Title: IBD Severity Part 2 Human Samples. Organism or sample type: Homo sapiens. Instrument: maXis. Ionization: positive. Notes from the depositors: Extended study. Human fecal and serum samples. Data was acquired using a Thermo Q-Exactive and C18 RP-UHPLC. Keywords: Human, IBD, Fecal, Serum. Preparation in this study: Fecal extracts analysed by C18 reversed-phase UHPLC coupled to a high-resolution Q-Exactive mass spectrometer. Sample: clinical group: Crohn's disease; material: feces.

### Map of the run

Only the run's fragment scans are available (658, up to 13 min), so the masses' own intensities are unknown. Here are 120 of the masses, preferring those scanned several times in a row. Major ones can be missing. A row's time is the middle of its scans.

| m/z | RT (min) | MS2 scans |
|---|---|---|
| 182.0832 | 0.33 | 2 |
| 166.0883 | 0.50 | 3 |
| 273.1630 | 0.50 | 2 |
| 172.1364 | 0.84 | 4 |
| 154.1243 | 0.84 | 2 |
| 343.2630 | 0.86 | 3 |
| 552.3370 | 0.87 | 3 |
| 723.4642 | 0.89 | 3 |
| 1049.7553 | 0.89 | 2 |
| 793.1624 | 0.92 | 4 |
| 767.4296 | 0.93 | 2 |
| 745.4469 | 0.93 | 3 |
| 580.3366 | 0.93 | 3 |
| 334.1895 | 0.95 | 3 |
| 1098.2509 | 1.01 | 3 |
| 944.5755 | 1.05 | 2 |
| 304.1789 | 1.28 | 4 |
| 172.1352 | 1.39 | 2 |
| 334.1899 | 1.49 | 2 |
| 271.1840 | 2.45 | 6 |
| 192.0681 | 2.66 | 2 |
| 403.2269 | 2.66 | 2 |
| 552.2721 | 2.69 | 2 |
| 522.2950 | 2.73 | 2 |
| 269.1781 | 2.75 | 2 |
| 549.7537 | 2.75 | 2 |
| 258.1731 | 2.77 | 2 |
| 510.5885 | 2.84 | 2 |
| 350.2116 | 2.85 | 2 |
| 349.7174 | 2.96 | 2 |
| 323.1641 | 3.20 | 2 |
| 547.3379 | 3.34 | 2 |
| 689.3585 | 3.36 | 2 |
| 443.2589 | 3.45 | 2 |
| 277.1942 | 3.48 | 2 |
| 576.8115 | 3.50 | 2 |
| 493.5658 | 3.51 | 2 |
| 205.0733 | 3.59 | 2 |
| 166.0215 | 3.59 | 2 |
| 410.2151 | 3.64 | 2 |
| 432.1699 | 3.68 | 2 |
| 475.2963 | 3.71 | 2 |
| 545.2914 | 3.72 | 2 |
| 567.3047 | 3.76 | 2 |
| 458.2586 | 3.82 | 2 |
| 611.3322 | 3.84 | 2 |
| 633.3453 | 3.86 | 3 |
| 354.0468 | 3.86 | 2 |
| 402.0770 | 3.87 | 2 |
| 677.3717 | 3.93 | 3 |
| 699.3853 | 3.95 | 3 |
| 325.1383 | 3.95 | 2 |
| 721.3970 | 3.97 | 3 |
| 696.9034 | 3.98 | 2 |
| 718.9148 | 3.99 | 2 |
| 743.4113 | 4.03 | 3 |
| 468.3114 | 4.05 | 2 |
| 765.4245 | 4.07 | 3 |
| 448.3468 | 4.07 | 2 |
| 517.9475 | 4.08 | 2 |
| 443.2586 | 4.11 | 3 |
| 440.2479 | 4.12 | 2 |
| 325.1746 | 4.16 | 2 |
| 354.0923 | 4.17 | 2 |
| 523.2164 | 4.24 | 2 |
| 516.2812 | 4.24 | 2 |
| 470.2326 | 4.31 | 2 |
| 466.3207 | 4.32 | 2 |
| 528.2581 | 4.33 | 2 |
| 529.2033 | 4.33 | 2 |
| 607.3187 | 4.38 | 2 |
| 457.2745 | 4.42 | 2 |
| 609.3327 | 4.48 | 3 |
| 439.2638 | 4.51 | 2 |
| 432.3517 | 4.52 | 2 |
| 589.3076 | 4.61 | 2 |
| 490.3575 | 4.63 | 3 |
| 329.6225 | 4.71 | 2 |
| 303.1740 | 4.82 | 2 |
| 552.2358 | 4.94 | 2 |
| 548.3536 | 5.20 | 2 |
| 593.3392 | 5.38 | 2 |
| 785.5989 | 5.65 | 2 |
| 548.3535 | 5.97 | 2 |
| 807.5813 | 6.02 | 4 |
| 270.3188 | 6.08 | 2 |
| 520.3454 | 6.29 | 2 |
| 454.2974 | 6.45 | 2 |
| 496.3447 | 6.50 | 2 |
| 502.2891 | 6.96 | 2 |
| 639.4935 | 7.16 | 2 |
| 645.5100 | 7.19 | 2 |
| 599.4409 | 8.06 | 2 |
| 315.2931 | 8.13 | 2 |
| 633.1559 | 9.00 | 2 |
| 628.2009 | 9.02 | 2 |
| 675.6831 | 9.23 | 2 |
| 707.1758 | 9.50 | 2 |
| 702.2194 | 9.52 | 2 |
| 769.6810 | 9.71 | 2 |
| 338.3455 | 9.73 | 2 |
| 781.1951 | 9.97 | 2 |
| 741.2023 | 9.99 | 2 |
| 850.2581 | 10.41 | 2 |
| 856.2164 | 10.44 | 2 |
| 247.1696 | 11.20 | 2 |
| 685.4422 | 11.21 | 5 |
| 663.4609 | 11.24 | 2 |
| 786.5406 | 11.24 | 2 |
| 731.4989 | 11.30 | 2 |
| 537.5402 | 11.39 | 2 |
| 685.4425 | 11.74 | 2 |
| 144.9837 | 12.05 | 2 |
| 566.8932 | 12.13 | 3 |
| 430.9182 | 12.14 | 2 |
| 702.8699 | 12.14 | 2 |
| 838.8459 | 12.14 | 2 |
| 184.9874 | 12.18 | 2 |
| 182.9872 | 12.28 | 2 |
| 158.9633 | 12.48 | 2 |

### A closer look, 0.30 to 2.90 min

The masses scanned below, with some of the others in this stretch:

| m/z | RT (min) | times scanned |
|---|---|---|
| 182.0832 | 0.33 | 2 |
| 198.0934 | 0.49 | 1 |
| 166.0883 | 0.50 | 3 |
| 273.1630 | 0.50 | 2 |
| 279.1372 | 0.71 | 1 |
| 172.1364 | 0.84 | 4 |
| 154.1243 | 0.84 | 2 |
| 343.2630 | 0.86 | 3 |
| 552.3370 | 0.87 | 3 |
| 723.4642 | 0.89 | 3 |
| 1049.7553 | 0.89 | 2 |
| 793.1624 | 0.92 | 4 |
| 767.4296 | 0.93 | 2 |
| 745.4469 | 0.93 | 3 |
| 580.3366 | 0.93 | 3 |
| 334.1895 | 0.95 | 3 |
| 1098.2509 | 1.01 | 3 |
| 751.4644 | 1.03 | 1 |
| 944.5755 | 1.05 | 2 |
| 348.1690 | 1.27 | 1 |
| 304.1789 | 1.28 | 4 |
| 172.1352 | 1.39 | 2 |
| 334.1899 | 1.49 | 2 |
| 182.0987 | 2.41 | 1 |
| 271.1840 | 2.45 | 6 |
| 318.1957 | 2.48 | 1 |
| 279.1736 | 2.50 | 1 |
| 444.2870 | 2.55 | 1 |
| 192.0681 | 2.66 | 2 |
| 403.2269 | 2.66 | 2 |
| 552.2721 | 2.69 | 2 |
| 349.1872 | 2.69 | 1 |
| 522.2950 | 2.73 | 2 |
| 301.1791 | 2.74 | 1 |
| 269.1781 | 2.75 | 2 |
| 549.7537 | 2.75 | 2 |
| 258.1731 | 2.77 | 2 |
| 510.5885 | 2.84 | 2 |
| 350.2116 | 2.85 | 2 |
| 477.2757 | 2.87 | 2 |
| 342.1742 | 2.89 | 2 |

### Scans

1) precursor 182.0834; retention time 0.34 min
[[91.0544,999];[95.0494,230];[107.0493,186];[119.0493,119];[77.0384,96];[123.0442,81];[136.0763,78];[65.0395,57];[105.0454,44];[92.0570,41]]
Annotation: Composition C9H12NO3+; not identified further. Likely class: Carboxylic acids and derivatives.
Assigned peaks: 77.0384 C6H5+; 91.0544 C7H7+ loss of C2H5NO3; 95.0494 C6H7O+ loss of C3H5NO2; 107.0493 C7H7O+ loss of C2H5NO2; 119.0493 C8H7O+ loss of CH5NO2; 123.0442 C7H7O2+ loss of C2H5NO

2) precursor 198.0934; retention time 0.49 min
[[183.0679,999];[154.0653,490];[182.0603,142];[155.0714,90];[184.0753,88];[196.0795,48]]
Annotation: Best ion formula, uncertain: C13H12NO+. This spectrum alone may not be enough to confirm it.
Assigned peaks: 183.0679 C12H9NO+•; 184.0753 C12H10NO+ loss of CH2

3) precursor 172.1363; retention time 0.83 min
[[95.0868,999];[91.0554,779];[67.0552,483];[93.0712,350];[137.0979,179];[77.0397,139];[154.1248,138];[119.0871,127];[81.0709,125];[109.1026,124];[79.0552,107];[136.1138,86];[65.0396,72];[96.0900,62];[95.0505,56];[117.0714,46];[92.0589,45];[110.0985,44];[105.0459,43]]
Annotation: Losses from the precursor: H2O + NH3 to 137.0979, C3H9NO2 to 81.0709. No confident formula. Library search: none.

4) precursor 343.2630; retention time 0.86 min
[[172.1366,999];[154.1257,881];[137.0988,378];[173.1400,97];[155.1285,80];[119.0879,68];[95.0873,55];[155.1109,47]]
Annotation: Best ion formula, uncertain: C18H35N2O4+. This spectrum alone may not be enough to confirm it. Much of the strong signal is not assigned to this ion.

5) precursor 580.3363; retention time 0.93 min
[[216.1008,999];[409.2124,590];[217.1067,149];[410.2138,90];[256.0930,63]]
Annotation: Candidate ion formulas, none certain: C31H50NO7S+ 0.62. Top candidate: [M+H]+ of C31H49NO7S. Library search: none.

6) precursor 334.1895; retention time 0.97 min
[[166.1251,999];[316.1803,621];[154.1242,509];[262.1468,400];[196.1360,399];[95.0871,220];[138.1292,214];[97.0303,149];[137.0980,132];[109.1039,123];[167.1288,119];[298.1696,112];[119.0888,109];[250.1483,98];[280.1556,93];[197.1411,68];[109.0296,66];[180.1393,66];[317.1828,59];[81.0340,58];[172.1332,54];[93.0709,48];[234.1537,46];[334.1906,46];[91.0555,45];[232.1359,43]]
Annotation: Best ion formula, uncertain: C15H28NO7+. This spectrum alone may not be enough to confirm it. Much of the strong signal is not assigned to this ion.

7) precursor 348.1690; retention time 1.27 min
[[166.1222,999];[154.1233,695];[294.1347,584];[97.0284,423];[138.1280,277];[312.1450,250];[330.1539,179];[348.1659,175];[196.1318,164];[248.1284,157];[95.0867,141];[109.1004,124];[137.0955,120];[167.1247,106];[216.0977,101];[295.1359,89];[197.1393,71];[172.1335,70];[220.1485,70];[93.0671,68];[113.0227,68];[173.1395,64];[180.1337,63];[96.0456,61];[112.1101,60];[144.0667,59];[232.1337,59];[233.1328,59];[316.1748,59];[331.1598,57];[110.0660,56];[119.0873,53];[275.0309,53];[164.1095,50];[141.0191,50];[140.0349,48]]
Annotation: Losses from the precursor: H2O to 330.1539. Small ions: 166.1222 C10H16NO+, 137.0955 C9H13O+, 113.0227 C5H5O3+, 109.1004 C8H13+, 97.0284 C5H5O2+. No confident formula. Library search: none.

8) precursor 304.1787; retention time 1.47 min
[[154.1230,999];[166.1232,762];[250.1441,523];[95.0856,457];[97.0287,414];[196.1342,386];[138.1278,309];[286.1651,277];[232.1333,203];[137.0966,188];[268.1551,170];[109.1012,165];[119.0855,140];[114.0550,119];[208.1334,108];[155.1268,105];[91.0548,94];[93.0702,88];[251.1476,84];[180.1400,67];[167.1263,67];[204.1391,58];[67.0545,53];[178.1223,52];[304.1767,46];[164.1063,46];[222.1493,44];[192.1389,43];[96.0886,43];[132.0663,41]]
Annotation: Best ion formula, uncertain: C14H26NO6+. This scan alone may not settle the call.

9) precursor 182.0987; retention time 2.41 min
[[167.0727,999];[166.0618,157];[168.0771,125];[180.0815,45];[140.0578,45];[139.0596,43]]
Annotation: Candidate ion formulas, none certain: C13H12N+ 0.55. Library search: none.

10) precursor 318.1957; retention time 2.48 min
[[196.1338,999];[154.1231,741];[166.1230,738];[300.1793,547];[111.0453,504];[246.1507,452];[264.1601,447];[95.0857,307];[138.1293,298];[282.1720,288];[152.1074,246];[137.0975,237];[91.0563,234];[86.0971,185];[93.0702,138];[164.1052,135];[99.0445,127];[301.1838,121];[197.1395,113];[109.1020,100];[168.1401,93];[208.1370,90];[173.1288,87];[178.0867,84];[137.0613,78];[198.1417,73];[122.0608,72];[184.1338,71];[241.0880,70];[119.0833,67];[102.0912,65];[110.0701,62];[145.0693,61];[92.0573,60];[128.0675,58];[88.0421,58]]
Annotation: Losses from the precursor: 3 H2O to 264.1601, C6H12O6 to 138.1293. Small ions: 110.0701 C5H8N3+, 102.0912 C5H12NO+, 95.0857 C7H11+. No confident formula. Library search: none.

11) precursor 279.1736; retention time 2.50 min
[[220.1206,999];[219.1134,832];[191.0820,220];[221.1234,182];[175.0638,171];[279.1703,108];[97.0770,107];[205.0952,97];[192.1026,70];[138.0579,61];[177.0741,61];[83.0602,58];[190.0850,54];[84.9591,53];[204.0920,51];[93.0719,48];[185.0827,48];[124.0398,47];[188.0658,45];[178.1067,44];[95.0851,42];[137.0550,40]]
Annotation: Best ion formula, uncertain: C15H23N2O3+.

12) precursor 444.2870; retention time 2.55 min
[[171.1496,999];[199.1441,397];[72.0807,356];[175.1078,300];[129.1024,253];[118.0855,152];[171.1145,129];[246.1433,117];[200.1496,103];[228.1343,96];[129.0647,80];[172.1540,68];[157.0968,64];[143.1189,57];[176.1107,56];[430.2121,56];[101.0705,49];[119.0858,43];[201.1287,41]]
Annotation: Small ions: 129.0647 C5H9N2O2+, 118.0855 C5H12NO2+, 72.0807 C4H10N+. No confident formula. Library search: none.

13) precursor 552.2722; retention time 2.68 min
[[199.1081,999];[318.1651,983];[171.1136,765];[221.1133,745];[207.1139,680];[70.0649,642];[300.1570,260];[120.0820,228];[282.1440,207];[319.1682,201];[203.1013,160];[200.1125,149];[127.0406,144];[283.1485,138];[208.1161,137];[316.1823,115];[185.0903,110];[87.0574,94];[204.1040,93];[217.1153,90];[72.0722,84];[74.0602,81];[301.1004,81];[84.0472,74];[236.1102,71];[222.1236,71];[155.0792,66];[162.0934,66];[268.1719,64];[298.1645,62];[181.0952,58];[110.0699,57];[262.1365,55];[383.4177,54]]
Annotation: Likely formula C25H37N5O9 ([M+H]+, ion C25H38N5O9+).

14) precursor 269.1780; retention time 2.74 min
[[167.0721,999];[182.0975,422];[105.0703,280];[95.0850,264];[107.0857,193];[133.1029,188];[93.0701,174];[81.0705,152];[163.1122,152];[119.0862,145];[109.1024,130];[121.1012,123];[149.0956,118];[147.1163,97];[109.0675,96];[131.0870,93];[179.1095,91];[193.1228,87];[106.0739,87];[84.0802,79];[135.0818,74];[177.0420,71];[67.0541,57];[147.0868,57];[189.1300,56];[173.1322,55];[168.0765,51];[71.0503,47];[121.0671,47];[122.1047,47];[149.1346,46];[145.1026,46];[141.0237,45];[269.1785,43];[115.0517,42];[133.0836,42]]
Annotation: Best ion formula, uncertain: C15H25O4+. This scan alone may not settle the call.

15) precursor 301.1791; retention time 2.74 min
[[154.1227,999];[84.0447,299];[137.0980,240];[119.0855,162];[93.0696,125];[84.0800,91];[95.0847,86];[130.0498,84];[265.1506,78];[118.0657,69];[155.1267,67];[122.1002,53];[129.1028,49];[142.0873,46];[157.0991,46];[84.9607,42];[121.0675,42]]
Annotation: Best ion formula, uncertain: C14H25N2O5+. Likely class: Carboxylic acids and derivatives.
Assigned peaks: 84.0447 C4H6NO+; 84.0800 C5H10N+; 93.0696 C7H9+; 95.0847 C7H11+; 119.0855 C9H11+; 130.0498 C5H8NO3+; 154.1227 C9H16NO+

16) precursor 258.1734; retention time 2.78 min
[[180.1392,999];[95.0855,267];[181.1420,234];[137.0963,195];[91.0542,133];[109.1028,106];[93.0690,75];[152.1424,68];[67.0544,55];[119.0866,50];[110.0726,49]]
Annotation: Best ion formula, uncertain: C13H24NO4+. This spectrum alone may not be enough to confirm it.

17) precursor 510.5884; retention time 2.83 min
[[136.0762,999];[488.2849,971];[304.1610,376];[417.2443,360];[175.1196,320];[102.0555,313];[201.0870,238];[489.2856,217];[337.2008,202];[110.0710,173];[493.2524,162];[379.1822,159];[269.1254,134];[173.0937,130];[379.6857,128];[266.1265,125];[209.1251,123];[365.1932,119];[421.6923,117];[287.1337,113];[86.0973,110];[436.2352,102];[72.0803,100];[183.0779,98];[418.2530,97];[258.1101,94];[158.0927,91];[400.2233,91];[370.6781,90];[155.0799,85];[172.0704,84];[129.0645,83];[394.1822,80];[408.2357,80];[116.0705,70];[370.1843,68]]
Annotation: Small ions: 172.0704 C6H10N3O3+, 129.0645 C5H9N2O2+, 116.0705 C5H10NO2+, 72.0803 C4H10N+. No confident formula. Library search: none.

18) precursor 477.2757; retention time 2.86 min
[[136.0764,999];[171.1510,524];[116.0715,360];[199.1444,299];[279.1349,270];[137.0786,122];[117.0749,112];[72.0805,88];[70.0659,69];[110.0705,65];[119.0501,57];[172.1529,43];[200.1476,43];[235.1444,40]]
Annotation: Composition C24H37N4O6+; not identified further. This scan alone may not settle the call.

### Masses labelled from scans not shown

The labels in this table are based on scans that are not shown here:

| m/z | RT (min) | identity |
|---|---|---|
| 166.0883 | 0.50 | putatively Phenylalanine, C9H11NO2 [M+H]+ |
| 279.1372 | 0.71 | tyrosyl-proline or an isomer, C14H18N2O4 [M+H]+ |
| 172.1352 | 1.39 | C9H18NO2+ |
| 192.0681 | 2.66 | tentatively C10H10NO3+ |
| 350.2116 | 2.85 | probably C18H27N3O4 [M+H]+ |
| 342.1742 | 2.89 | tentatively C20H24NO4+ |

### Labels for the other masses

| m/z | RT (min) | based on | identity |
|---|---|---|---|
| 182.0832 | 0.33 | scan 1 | C9H12NO3+ |
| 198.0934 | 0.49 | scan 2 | tentatively C13H12NO+ |
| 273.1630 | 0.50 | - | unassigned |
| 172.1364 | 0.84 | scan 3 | unassigned |
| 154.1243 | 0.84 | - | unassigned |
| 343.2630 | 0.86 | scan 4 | tentatively C18H35N2O4+ (the spectrum may be mixed) |
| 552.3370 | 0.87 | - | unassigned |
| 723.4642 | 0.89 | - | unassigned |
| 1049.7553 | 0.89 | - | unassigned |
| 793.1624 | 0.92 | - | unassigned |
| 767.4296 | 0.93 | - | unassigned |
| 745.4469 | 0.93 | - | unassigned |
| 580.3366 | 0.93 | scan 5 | unassigned |
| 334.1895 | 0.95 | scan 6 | tentatively C15H28NO7+ (the spectrum may be mixed) |
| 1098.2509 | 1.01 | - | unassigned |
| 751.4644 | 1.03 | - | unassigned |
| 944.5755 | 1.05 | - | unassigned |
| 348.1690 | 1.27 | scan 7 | unassigned |
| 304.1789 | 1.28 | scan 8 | tentatively C14H26NO6+ |
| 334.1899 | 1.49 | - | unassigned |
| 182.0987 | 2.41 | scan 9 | unassigned |
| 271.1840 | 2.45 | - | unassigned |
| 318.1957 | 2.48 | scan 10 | unassigned |
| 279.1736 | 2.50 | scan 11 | tentatively C15H23N2O3+ |
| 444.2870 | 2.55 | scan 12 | unassigned |
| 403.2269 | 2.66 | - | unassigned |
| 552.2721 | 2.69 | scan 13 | probably C25H37N5O9 [M+H]+ |
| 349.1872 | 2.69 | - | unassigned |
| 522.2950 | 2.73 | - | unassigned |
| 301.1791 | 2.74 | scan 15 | tentatively C14H25N2O5+ |
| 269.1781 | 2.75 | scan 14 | tentatively C15H25O4+ |
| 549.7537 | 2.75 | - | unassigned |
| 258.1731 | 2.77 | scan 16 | tentatively C13H24NO4+ |
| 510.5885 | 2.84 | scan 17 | unassigned |
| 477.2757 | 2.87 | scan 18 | probably C24H37N4O6+ |